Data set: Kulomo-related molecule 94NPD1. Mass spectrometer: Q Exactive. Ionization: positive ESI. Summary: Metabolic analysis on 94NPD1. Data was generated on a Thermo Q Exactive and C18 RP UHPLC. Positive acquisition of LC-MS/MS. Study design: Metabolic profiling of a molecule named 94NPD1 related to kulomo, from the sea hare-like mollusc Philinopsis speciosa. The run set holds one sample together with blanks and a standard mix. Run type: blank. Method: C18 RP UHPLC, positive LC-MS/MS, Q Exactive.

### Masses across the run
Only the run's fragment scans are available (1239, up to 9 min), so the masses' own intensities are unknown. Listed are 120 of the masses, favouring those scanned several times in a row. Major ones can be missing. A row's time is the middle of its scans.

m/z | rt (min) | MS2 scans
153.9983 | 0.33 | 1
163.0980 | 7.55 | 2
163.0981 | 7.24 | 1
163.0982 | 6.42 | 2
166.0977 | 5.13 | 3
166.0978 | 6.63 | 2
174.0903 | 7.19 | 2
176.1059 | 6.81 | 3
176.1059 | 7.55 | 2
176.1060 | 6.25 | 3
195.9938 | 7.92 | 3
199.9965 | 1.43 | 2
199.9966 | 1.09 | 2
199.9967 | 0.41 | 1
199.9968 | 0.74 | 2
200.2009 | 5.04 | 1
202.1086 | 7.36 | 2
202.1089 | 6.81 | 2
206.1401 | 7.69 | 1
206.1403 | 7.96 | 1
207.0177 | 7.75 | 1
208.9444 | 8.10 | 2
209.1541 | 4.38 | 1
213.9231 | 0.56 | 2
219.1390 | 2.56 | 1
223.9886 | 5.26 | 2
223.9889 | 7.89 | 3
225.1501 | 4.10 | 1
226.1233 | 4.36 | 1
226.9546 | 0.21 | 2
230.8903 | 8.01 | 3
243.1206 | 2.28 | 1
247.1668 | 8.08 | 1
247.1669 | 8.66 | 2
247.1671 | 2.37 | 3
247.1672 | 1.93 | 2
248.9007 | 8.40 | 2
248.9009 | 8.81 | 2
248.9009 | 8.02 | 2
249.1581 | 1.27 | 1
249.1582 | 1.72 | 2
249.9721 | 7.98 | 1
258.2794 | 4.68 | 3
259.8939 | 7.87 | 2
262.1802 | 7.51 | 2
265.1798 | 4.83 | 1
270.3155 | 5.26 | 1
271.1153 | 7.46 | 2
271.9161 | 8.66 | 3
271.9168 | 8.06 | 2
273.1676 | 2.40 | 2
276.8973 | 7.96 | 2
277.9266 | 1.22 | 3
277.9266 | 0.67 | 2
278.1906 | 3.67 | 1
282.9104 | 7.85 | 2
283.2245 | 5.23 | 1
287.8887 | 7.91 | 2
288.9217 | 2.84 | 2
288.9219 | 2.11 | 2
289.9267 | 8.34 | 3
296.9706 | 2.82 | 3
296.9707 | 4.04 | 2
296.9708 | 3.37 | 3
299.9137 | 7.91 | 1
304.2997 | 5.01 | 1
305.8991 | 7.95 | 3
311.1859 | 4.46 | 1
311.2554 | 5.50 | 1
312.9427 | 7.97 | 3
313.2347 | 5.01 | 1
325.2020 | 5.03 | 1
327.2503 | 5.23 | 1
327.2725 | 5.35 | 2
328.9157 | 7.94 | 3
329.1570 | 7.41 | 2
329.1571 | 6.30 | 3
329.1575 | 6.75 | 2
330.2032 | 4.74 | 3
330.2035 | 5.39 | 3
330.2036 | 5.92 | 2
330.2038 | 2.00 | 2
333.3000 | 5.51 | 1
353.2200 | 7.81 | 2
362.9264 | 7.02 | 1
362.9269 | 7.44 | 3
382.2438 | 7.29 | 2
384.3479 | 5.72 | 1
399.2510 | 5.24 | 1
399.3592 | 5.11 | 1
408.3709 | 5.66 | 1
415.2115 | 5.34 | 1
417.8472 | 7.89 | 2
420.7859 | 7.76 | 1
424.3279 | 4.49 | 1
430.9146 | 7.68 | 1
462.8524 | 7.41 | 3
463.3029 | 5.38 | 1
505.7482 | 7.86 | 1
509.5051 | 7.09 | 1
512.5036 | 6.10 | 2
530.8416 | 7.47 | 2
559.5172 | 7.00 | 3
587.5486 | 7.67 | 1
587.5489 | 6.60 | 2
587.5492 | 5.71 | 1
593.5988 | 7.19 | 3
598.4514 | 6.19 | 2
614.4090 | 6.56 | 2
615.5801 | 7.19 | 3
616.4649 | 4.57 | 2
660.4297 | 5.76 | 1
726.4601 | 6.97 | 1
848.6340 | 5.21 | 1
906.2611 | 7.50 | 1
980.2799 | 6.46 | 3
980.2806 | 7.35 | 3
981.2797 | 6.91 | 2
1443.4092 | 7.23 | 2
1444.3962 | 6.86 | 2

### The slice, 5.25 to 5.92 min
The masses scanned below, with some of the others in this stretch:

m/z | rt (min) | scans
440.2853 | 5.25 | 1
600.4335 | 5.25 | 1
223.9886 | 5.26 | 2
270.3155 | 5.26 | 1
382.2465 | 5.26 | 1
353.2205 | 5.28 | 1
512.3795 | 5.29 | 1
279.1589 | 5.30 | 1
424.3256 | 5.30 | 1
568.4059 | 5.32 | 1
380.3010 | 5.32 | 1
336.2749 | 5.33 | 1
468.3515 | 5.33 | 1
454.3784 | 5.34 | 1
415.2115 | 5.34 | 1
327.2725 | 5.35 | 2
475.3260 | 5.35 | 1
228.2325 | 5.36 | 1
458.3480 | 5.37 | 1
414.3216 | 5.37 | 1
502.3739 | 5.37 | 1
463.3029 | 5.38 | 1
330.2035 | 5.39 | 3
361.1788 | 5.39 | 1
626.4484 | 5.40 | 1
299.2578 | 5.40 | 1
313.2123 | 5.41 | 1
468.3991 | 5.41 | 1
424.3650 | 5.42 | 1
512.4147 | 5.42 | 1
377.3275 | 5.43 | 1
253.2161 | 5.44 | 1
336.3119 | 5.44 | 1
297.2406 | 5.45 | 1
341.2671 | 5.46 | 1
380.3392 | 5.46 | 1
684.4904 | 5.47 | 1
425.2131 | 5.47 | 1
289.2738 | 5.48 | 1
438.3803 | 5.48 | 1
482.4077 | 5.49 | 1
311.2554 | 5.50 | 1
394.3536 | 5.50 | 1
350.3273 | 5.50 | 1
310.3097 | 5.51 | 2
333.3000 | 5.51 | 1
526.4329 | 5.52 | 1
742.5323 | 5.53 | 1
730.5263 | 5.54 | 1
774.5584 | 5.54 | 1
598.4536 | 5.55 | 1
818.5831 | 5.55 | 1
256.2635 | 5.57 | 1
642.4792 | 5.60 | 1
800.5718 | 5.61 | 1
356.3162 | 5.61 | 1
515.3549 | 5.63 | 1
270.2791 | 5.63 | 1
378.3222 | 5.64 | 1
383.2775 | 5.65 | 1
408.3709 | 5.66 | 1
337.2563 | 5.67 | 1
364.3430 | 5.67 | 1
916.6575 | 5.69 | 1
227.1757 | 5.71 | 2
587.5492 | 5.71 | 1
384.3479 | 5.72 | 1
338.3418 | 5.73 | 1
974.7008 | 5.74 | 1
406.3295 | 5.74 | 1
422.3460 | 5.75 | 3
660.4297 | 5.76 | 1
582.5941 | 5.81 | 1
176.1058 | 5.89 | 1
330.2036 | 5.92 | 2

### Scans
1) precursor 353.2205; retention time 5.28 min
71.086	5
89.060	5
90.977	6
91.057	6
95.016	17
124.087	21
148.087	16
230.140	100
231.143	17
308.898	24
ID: Likely magnesium adduct ion: MgC13H35N3O4S+.

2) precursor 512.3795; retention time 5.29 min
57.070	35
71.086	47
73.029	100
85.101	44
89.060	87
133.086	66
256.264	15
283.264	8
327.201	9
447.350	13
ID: Ion C25H54NO9+, likely [M+NH4]+ of C25H50O9; structure open.
Ranked candidates for C25H50O9 [M+NH4]+: 0.16 CCCCCCCCCCOCCOCCOCCOCCOCCOCCOCCOC=O (in silico) | 0.84 not listed
Annotated peaks: m/z 327.201 C14H31O8+ (C11H23NO lost) | m/z 256.264 C16H34NO+ | m/z 133.086 C6H13O3+ | m/z 89.060 C4H9O2+ | m/z 85.101 C6H13+ | m/z 73.029 C3H5O2+ | m/z 71.086 C5H11+ | m/z 57.070 C4H9+

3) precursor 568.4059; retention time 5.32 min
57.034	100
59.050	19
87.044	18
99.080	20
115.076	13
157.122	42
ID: Ion C28H58NO10+, likely [M+NH4]+ of C28H54O10; structure open.
Annotated peaks: m/z 157.122 C9H17O2+ | m/z 115.076 C6H11O2+ | m/z 99.080 C6H11O+ | m/z 87.044 C4H7O2+ | m/z 59.050 C3H7O+ | m/z 57.034 C3H5O+

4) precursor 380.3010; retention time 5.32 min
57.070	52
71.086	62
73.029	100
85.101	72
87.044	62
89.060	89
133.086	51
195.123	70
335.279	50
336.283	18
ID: Ion C19H42NO6+, likely [M+NH4]+ of C19H38O6; structure open.
Ranked candidates for C19H38O6 [M+NH4]+: 0.18 CCCCCCCCCCOCCOCCOCCOCCOC=O (in silico) | 0.82 not listed
Annotated peaks: m/z 335.279 C18H39O5+ (CH3NO lost) | m/z 195.123 C8H19O5+ (C11H23NO lost) | m/z 133.086 C6H13O3+ | m/z 89.060 C4H9O2+ | m/z 87.044 C4H7O2+ | m/z 85.101 C6H13+ | m/z 73.029 C3H5O2+ | m/z 71.086 C5H11+ | m/z 57.070 C4H9+

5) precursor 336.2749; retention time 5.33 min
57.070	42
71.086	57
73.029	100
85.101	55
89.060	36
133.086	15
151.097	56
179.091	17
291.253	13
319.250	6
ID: Ion C17H38NO5+, likely [M+NH4]+ of C17H34O5; structure open.
Ranked candidates for C17H34O5 [M+NH4]+: 0.19 CCCCCCCCCCOCCOCCOCCOC=O (in silico) | 0.81 not listed
Annotated peaks: m/z 319.250 C17H35O5+ (NH3 lost) | m/z 291.253 C16H35O4+ (CH3NO lost) | m/z 179.091 C7H15O5+ (C10H23N lost) | m/z 151.097 C6H15O4+ (C11H23NO lost) | m/z 85.101 C6H13+ | m/z 73.029 C3H5O2+ | m/z 71.086 C5H11+ | m/z 57.070 C4H9+

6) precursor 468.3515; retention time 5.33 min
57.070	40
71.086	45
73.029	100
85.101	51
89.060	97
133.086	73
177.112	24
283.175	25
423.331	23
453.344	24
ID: Ion C23H50NO8+, likely [M+NH4]+ of C23H46O8; structure open.
Ranked candidates for C23H46O8 [M+NH4]+: 0.19 CCCCCCCCCCOCCOCCOCCOCCOCCOCCOC=O (in silico) | 0.81 not listed
Annotated peaks: m/z 423.331 C22H47O7+ (CH3NO lost) | m/z 283.175 C12H27O7+ (C11H23NO lost) | m/z 177.112 C8H17O4+ | m/z 133.086 C6H13O3+ | m/z 89.060 C4H9O2+ | m/z 85.101 C6H13+ | m/z 73.029 C3H5O2+ | m/z 71.086 C5H11+ | m/z 57.070 C4H9+

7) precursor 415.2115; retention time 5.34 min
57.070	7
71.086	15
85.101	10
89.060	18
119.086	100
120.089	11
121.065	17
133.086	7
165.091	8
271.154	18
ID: Ion formula probably C24H31O6+.
Ranked candidates for C24H30O6 [M+H]+: 0.13 Austinoneol, C=C1C2(C)CC3=C(C)C4(C=CC(=O)OC4(C)C)CCC3(C)C1(C(=O)OC)C(=O)C2O | 0.87 not listed
Annotated peaks: m/z 271.154 C14H23O5+ (C10H8O lost) | m/z 165.091 C10H13O2+ | m/z 121.065 C8H9O+ | m/z 119.086 C9H11+ | m/z 85.101 C6H13+ | m/z 71.086 C5H11+ | m/z 57.070 C4H9+

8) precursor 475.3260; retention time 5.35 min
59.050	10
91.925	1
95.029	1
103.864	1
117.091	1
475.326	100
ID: Ion formula probably C24H44N4NaO4+. This ion alone may not settle the call.
Annotated peaks: m/z 475.326 precursor | m/z 117.091 C6H13O2+ | m/z 59.050 C3H7O+

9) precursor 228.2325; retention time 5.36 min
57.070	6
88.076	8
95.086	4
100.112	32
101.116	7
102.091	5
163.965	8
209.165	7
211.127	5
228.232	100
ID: Ion C14H30NO+, likely [M+H]+ of C14H29NO; structure open.
Annotated peaks: m/z 228.232 precursor | m/z 102.091 C5H12NO+ (C9H18 lost) | m/z 100.112 C6H14N+ (C8H16O lost) | m/z 95.086 C7H11+ | m/z 88.076 C4H10NO+ (C10H20 lost) | m/z 57.070 C4H9+ (C10H21NO lost)

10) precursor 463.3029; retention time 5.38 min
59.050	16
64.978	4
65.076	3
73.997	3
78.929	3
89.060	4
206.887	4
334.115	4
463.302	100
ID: Ion formula C25H44NaO6+; adduct and structure open. This ion alone may not settle the call.

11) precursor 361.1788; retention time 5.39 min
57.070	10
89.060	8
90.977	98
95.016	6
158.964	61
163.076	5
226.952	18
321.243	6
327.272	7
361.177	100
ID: No confident formula. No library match.

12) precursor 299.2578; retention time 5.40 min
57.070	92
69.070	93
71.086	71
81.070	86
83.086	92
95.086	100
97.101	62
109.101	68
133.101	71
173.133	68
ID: Ion formula C18H35O3+; adduct and structure open.
Annotated peaks: m/z 133.101 C10H13+ | m/z 109.101 C8H13+ (C10H22O3 lost) | m/z 97.101 C7H13+ | m/z 95.086 C7H11+ | m/z 83.086 C6H11+ | m/z 81.070 C6H9+ | m/z 71.086 C5H11+ | m/z 69.070 C5H9+ | m/z 57.070 C4H9+

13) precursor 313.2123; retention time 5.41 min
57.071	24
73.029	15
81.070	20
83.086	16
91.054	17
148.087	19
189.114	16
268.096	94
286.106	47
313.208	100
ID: No confident formula. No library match.

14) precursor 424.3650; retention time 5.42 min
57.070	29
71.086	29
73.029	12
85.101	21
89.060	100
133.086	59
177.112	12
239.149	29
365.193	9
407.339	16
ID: [M+NH4]+ of C22H46O6; a weak lead is Laureth-5, CCCCCCCCCCCCOCCOCCOCCOCCOCCO or something close to it.
Annotated peaks: m/z 407.339 C22H47O6+ (NH3 lost) | m/z 239.149 C10H23O6+ (C12H27N lost) | m/z 85.101 C6H13+ | m/z 73.029 C3H5O2+ | m/z 71.086 C5H11+ | m/z 57.070 C4H9+

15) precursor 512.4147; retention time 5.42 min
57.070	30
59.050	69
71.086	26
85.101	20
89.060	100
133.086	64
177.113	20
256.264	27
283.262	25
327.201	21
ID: Ion formula probably C26H58NO8+. This scan alone may not settle the call.
Annotated peaks: m/z 327.201 C14H31O8+ (C12H27N lost) | m/z 256.264 C16H34NO+ | m/z 177.113 C8H17O4+ | m/z 133.086 C6H13O3+ | m/z 89.060 C4H9O2+ | m/z 85.101 C6H13+ | m/z 71.086 C5H11+ | m/z 59.050 C3H7O+ | m/z 57.070 C4H9+

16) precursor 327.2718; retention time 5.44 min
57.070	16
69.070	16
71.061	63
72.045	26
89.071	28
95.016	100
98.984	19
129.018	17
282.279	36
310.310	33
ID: No confident formula. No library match.

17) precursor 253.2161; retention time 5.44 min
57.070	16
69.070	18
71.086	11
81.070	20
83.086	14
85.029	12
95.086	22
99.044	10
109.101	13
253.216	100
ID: Ion formula C16H29O2+; adduct and structure open.
Annotated peaks: m/z 253.216 precursor | m/z 109.101 C8H13+ (C8H16O2 lost) | m/z 99.044 C5H7O2+ (C11H22 lost) | m/z 95.086 C7H11+ (C9H18O2 lost) | m/z 85.029 C4H5O2+ (C12H24 lost) | m/z 83.086 C6H11+ (C10H18O2 lost) | m/z 81.070 C6H9+ (C10H20O2 lost) | m/z 71.086 C5H11+ (C11H18O2 lost) | m/z 69.070 C5H9+ (C11H20O2 lost) | m/z 57.070 C4H9+ (C12H20O2 lost)

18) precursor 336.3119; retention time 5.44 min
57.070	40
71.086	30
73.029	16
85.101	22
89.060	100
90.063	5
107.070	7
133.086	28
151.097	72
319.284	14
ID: [M+NH4]+ of C18H38O4; probably Triethylene Glycol Monododecyl Ether, CCCCCCCCCCCCOCCOCCOCCO or a near isomer.
Annotated peaks: m/z 319.284 C18H39O4+ (NH3 lost) | m/z 151.097 C6H15O4+ (C12H27N lost) | m/z 107.070 C4H11O3+ | m/z 85.101 C6H13+ | m/z 73.029 C3H5O2+ | m/z 71.086 C5H11+ | m/z 57.070 C4H9+

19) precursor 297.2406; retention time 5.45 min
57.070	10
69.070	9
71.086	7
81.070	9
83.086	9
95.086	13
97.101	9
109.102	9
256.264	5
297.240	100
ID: No confident formula. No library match.

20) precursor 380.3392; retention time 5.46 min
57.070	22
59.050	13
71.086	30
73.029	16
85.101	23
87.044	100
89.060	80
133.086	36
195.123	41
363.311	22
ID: [M+NH4]+ of C20H42O5; a weak lead is 3,6,9,12-Tetraoxatetracosan-1-ol, CCCCCCCCCCCCOCCOCCOCCOCCO or something close to it. Class: Organooxygen compounds. This scan alone may not settle the call.
Annotated peaks: m/z 363.311 C20H43O5+ (NH3 lost) | m/z 195.123 C8H19O5+ (C12H27N lost) | m/z 87.044 C4H7O2+ | m/z 85.101 C6H13+ | m/z 73.029 C3H5O2+ | m/z 71.086 C5H11+ | m/z 59.050 C3H7O+ | m/z 57.070 C4H9+

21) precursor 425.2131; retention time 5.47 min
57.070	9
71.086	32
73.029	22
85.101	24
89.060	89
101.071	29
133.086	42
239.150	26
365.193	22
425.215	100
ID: Ion formula probably C20H34NaO8+.
Annotated peaks: m/z 425.215 precursor | m/z 365.193 C18H30NaO6+ (C2H4O2 lost) | m/z 239.150 C10H23O6+ (C10H11NaO2 lost) | m/z 133.086 C6H13O3+ | m/z 89.060 C4H9O2+ | m/z 85.101 C6H13+ | m/z 73.029 C3H5O2+ | m/z 71.086 C5H11+ | m/z 57.070 C4H9+

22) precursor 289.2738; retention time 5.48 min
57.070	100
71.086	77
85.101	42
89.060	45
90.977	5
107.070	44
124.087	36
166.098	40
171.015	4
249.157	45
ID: Ion C17H37O3+, likely [M+H]+ of C17H36O3; structure open.
Ranked candidates for C17H36O3 [M+H]+: 0.27 2-(2-tridecoxyethoxy)ethanol, CCCCCCCCCCCCCOCCOCCO | 0.73 not listed
Annotated peaks: m/z 107.070 C4H11O3+ (C13H26 lost) | m/z 85.101 C6H13+ | m/z 71.086 C5H11+ | m/z 57.070 C4H9+

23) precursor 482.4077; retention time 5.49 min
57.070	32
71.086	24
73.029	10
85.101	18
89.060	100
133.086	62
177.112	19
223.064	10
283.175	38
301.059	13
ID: Ion C25H56NO7+, likely [M+NH4]+ of C25H52O7; structure open.
Annotated peaks: m/z 283.175 C12H27O7+ (C13H29N lost) | m/z 85.101 C6H13+ | m/z 73.029 C3H5O2+ | m/z 71.086 C5H11+ | m/z 57.070 C4H9+

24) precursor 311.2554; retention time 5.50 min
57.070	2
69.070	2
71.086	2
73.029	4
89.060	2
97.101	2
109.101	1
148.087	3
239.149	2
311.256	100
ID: Comes out with scan 22, and the two masses fit one molecule, C17H36O3, as [M+H]+ there and [M+Na]+ here. So this ion is probably C17H36NaO3+.
Annotated peaks: m/z 311.256 precursor | m/z 109.101 C8H13+ | m/z 97.101 C7H13+ | m/z 73.029 C3H5O2+ | m/z 71.086 C5H11+ | m/z 69.070 C5H9+ | m/z 57.070 C4H9+

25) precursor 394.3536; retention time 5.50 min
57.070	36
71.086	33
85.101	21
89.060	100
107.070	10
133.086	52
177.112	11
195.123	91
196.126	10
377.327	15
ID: Ion C21H48NO5+, likely [M+NH4]+ of C21H44O5; structure open.
Annotated peaks: m/z 377.327 C21H45O5+ (NH3 lost) | m/z 195.123 C8H19O5+ (C13H29N lost) | m/z 107.070 C4H11O3+ | m/z 85.101 C6H13+ | m/z 71.086 C5H11+ | m/z 57.070 C4H9+

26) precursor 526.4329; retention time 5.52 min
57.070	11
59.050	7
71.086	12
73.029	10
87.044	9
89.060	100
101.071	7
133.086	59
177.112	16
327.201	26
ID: Ion C27H60NO8+, likely [M+NH4]+ of C27H56O8; structure open. Class: Organooxygen compounds.
Ranked candidates for C27H56O8 [M+NH4]+: 0.19 CCCCCCCCCCCCCOCCOCCOCCOCCOCCOCCOCCO | 0.10 CCCCCCCCCCCC(C)OCCOCCOCCOCCOCCOCCOCCO (in silico) | 0.71 not listed
Annotated peaks: m/z 327.201 C14H31O8+ (C13H29N lost) | m/z 87.044 C4H7O2+ | m/z 73.029 C3H5O2+ | m/z 71.086 C5H11+ | m/z 59.050 C3H7O+ | m/z 57.070 C4H9+

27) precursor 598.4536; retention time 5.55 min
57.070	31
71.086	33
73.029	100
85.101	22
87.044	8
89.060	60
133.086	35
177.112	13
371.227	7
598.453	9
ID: Ion C30H64NO10+, likely [M+NH4]+ of C30H60O10; structure open.
Ranked candidates for C30H60O10 [M+NH4]+: 0.18 CCCCCCCCCCCCCOCCOCCOCCOCCOCCOCCOCCOCCOC=O (in silico) | 0.04 CCCCCCCCCCCCCOCCOCCOCCOCCOCCOCCOCCOCCC(=O)O | 0.78 not listed
Annotated peaks: m/z 598.453 precursor | m/z 371.227 C16H35O9+ | m/z 177.112 C8H17O4+ | m/z 133.086 C6H13O3+ | m/z 89.060 C4H9O2+ | m/z 87.044 C4H7O2+ | m/z 85.101 C6H13+ | m/z 73.029 C3H5O2+ | m/z 71.086 C5H11+ | m/z 57.070 C4H9+

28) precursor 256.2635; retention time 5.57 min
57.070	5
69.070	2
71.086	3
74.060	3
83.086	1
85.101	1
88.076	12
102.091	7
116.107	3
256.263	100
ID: Putatively Palmitamide (C16H33NO, [M+H]+): CCCCCCCCCCCCCCCC(N)=O Chain isomers are possible.
Annotated peaks: m/z 256.263 precursor | m/z 116.107 C6H14NO+ (C10H20 lost) | m/z 102.091 C5H12NO+ (C11H22 lost) | m/z 88.076 C4H10NO+ (C12H24 lost) | m/z 85.101 C6H13+ (C10H21NO lost) | m/z 83.086 C6H11+ (C10H23NO lost) | m/z 74.060 C3H8NO+ (C13H26 lost) | m/z 71.086 C5H11+ (C11H23NO lost) | m/z 69.070 C5H9+ (C11H25NO lost) | m/z 57.070 C4H9+ (C12H25NO lost)

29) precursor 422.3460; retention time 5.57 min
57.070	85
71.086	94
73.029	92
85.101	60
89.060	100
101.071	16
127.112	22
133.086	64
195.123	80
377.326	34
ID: Ion C22H48NO6+, likely [M+NH4]+ of C22H44O6; structure open.
Ranked candidates for C22H44O6 [M+NH4]+: 0.20 CCCCCCCCCCCCCOCCOCCOCCOCCOC=O (in silico) | 0.80 not listed
Annotated peaks: m/z 377.326 C21H45O5+ (CH3NO lost) | m/z 195.123 C8H19O5+ | m/z 127.112 C8H15O+ | m/z 85.101 C6H13+ | m/z 73.029 C3H5O2+ | m/z 71.086 C5H11+ | m/z 57.070 C4H9+

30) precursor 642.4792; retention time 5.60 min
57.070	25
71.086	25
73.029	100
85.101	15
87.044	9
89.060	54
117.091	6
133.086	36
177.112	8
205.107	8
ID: Ion C32H68NO11+, likely [M+NH4]+ of C32H64O11; structure open.
Ranked candidates for C32H64O11 [M+NH4]+: 0.15 CCCCCCCCCCCCCOCCOCCOCCOCCOCCOCCOCCOCCOCCOC=O (in silico) | 0.05 CCCCCCCCCCCCCOCCOCCOCCOCCOCCOCCOCCOCCOCCC(=O)O | 0.80 not listed
Annotated peaks: m/z 205.107 C9H17O5+ | m/z 177.112 C8H17O4+ | m/z 133.086 C6H13O3+ | m/z 117.091 C6H13O2+ | m/z 89.060 C4H9O2+ | m/z 87.044 C4H7O2+ | m/z 85.101 C6H13+ | m/z 73.029 C3H5O2+ | m/z 71.086 C5H11+ | m/z 57.070 C4H9+

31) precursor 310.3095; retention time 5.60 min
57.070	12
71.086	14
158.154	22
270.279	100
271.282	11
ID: Ion formula C20H40NO+; adduct and structure open. Possibly formed in the source.
Annotated peaks: m/z 270.279 C17H36NO+ (C3H4 lost) | m/z 158.154 C9H20NO+ (C11H20 lost) | m/z 71.086 C5H11+ | m/z 57.070 C4H9+

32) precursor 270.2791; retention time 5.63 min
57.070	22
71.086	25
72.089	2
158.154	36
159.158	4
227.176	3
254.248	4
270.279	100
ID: Ion C17H36NO+, likely [M+H]+ of C17H35NO; structure open.
Ranked candidates for C17H35NO [M+H]+: 0.28 N,N-bis(2-ethylhexyl)formamide, CCCCC(CC)CN(C=O)CC(CC)CCCC | 0.06 N,N-dioctylformamide, CCCCCCCCN(C=O)CCCCCCCC | 0.04 N-octylnonanamide, CCCCCCCCNC(=O)CCCCCCCC | 0.62 not listed
Annotated peaks: m/z 270.279 precursor | m/z 254.248 C16H32NO+ (CH4 lost) | m/z 158.154 C9H20NO+ (C8H16 lost) | m/z 71.086 C5H11+ (C12H25NO lost) | m/z 57.070 C4H9+

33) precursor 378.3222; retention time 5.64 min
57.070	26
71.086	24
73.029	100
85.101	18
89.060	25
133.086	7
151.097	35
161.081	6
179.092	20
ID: Ion C20H44NO5+, likely [M+NH4]+ of C20H40O5; structure open.
Ranked candidates for C20H40O5 [M+NH4]+: 0.17 CCCCCCCCCCCCCOCCOCCOCCOC=O (in silico) | 0.83 not listed
Annotated peaks: m/z 179.092 C7H15O5+ (C13H29N lost) | m/z 161.081 C7H13O4+ | m/z 151.097 C6H15O4+ | m/z 85.101 C6H13+ | m/z 73.029 C3H5O2+ | m/z 71.086 C5H11+ | m/z 57.070 C4H9+

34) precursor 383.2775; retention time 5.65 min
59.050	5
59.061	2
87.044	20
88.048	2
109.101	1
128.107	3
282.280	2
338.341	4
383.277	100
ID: Comes out with scan 33, and the two masses fit one molecule, C20H40O5, as [M+NH4]+ there and [M+Na]+ here. The ion is then C20H40NaO5+.
Annotated peaks: m/z 383.277 precursor | m/z 109.101 C8H13+ | m/z 87.044 C4H7O2+ | m/z 59.050 C3H7O+

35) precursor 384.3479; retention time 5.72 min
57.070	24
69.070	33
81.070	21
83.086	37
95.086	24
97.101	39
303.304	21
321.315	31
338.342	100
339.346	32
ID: Ion C23H46NO3+, likely [M+H]+ of C23H45NO3; structure open.
Annotated peaks: m/z 338.342 C22H44NO+ (CH2O2 lost) | m/z 321.315 C22H41O+ (CH5NO2 lost) | m/z 303.304 C22H39+ | m/z 97.101 C7H13+ | m/z 95.086 C7H11+ | m/z 83.086 C6H11+ | m/z 81.070 C6H9+ | m/z 69.070 C5H9+ | m/z 57.070 C4H9+

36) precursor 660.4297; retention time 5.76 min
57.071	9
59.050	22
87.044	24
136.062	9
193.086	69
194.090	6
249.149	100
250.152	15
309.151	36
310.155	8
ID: [M+NH4]+ of C38H58O6S: Antioxidant 1035, CC(C)(C)c1cc(CCC(=O)OCCSCCOC(=O)CCc2cc(C(C)(C)C)c(O)c(C(C)(C)C)c2)cc(C(C)(C)C)c1O, or an isomer much like it.
Ranked candidates for C38H58O6S [M+NH4]+: 0.38 Antioxidant 1035, CC(C)(C)c1cc(CCC(=O)OCCSCCOC(=O)CCc2cc(C(C)(C)C)c(O)c(C(C)(C)C)c2)cc(C(C)(C)C)c1O | 0.07 CC(OC(=O)CCc1cc(C(C)(C)C)c(O)c(C(C)(C)C)c1)SC(C)OC(=O)CCc1cc(C(C)(C)C)c(O)c(C(C)(C)C)c1 | 0.55 not listed
Annotated peaks: m/z 249.149 C15H21O3+ | m/z 193.086 C11H13O3+ | m/z 87.044 C4H7O2+ | m/z 59.050 C3H7O+ | m/z 57.071 C4H9+

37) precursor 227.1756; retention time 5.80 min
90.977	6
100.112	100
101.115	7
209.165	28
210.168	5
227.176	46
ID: Ion formula C12H23N2O2+; adduct and structure open.
Annotated peaks: m/z 227.176 precursor | m/z 209.165 C12H21N2O+ (H2O lost) | m/z 100.112 C6H14N+ (C6H9NO2 lost)

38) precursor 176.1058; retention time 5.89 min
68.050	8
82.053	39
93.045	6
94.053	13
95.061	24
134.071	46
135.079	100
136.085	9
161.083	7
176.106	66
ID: Ion formula C9H15NNaO+; adduct and structure open. This ion alone may not settle the call.
Annotated peaks: m/z 176.106 precursor | m/z 68.050 C4H6N+ (C5H9NaO lost)

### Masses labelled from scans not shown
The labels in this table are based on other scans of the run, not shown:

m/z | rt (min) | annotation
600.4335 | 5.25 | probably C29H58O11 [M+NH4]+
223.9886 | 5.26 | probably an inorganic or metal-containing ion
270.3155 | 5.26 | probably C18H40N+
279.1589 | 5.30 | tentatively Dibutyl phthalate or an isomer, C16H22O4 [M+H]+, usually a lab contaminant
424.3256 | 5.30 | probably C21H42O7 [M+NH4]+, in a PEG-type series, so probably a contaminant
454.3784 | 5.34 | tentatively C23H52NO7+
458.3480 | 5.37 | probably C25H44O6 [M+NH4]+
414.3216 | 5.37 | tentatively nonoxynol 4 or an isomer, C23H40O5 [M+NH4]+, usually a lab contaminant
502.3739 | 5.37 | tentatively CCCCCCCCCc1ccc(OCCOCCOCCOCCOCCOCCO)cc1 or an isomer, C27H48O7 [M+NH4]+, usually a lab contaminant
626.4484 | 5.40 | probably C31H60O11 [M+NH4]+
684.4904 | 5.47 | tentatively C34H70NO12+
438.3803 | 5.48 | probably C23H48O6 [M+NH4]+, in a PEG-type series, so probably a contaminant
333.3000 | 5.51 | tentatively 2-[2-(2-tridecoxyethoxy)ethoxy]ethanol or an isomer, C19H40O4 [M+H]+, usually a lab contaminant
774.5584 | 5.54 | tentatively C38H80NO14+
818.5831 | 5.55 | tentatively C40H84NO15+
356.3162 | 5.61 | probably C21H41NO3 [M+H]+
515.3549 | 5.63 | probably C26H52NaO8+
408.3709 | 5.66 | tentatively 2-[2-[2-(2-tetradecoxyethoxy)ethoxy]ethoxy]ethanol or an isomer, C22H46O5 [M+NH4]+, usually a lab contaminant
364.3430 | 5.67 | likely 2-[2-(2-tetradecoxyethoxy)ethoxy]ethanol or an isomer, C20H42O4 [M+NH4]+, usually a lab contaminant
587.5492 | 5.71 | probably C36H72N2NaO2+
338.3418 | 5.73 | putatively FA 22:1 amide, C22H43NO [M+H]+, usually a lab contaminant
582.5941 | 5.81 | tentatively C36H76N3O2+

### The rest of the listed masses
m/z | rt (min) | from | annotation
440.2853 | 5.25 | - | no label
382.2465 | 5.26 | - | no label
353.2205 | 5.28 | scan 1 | probably a magnesium adduct ion
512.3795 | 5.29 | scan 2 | probably C25H50O9 [M+NH4]+, in a PEG-type series, so probably a contaminant
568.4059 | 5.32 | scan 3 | probably C28H54O10 [M+NH4]+
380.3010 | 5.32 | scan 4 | probably C19H38O6 [M+NH4]+, in a PEG-type series, so probably a contaminant
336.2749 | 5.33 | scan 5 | probably C17H34O5 [M+NH4]+, in a PEG-type series, so probably a contaminant
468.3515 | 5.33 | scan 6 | probably C23H46O8 [M+NH4]+, in a PEG-type series, so probably a contaminant
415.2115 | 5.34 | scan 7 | tentatively C24H31O6+
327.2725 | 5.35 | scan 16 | no label
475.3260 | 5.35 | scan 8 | tentatively C24H44N4NaO4+
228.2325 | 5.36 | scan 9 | probably C14H29NO [M+H]+
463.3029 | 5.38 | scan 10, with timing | probably [M+Na]+ of the molecule that gives 458.3480 (C25H44O6)
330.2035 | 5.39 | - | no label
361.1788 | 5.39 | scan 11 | no label
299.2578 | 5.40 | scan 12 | C18H35O3+
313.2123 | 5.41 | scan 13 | no label
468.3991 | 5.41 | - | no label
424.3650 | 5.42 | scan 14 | tentatively Laureth-5 or an isomer, C22H46O6 [M+NH4]+, usually a lab contaminant
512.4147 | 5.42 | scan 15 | tentatively C26H58NO8+
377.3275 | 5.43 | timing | probably [M+H]+ of the molecule that gives 394.3536 (C21H44O5), in a PEG-type series, so probably a contaminant
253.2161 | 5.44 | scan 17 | C16H29O2+
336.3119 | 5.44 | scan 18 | likely Triethylene Glycol Monododecyl Ether or an isomer, C18H38O4 [M+NH4]+, usually a lab contaminant
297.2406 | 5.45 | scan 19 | no label
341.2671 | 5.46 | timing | probably [M+Na]+ of the molecule that gives 336.3119 (likely Triethylene Glycol Monododecyl Ether or an isomer), usually a lab contaminant
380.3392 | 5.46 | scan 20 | tentatively 3,6,9,12-Tetraoxatetracosan-1-ol or an isomer, C20H42O5 [M+NH4]+, usually a lab contaminant
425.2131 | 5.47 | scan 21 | tentatively C20H34NaO8+
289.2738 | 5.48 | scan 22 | probably C17H36O3 [M+H]+
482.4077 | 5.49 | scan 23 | probably C25H52O7 [M+NH4]+, in a PEG-type series, so probably a contaminant
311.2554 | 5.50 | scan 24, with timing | probably [M+Na]+ of the molecule that gives 289.2738 (C17H36O3)
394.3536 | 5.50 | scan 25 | probably C21H44O5 [M+NH4]+, in a PEG-type series, so probably a contaminant
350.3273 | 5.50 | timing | probably [M+NH4]+ of the molecule that gives 333.3000 (tentatively 2-[2-(2-tridecoxyethoxy)ethoxy]ethanol or an isomer), usually a lab contaminant
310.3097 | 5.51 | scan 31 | C20H40NO+
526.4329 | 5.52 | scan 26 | probably C27H56O8 [M+NH4]+, in a PEG-type series, so probably a contaminant
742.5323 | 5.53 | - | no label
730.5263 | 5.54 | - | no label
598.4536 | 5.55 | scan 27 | probably C30H60O10 [M+NH4]+
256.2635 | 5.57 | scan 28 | putatively Palmitamide or an isomer, C16H33NO [M+H]+, usually a lab contaminant
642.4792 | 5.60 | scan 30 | probably C32H64O11 [M+NH4]+
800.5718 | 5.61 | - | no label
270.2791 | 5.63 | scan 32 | probably C17H35NO [M+H]+
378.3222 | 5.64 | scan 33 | probably C20H40O5 [M+NH4]+
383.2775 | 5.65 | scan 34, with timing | probably [M+Na]+ of the molecule that gives 378.3222 (C20H40O5)
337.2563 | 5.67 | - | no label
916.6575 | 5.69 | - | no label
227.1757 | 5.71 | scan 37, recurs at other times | C12H23N2O2+ (perhaps background, or a peak's tail)
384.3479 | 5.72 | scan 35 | probably C23H45NO3 [M+H]+
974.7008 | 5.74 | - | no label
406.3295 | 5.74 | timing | probably [M+Na]+ of the molecule that gives 384.3479 (C23H45NO3)
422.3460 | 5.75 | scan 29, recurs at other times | probably C22H44O6 [M+NH4]+ (perhaps background, or a peak's tail)
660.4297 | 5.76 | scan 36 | Antioxidant 1035 or an isomer, C38H58O6S [M+NH4]+, usually a lab contaminant
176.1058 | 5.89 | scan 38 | probably C9H15NNaO+
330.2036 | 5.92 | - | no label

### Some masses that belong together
- At 5.37 min, 2 masses probably come from one molecule, C25H44O6: 458.3480 [M+NH4]+ and 463.3029 [M+Na]+.
- At 5.44 min, 2 masses probably come from one molecule, likely Triethylene Glycol Monododecyl Ether or an isomer (C18H38O4), usually a lab contaminant: 336.3119 [M+NH4]+ and 341.2671 [M+Na]+.
- At 5.48 min, 2 masses probably come from one molecule, C17H36O3: 289.2738 [M+H]+ and 311.2554 [M+Na]+.
- At 5.50 min, 2 masses probably come from one molecule, C21H44O5, in a PEG-type series, so probably a contaminant: 394.3536 [M+NH4]+ and 377.3275 [M+H]+.
- At 5.51 min, 2 masses probably come from one molecule, tentatively 2-[2-(2-tridecoxyethoxy)ethoxy]ethanol or an isomer (C19H40O4), usually a lab contaminant: 333.3000 [M+H]+ and 350.3273 [M+NH4]+.
- At 5.64 min, 2 masses probably come from one molecule, C20H40O5: 378.3222 [M+NH4]+ and 383.2775 [M+Na]+.
- At 5.72 min, 2 masses probably come from one molecule, C23H45NO3: 384.3479 [M+H]+ and 406.3295 [M+Na]+.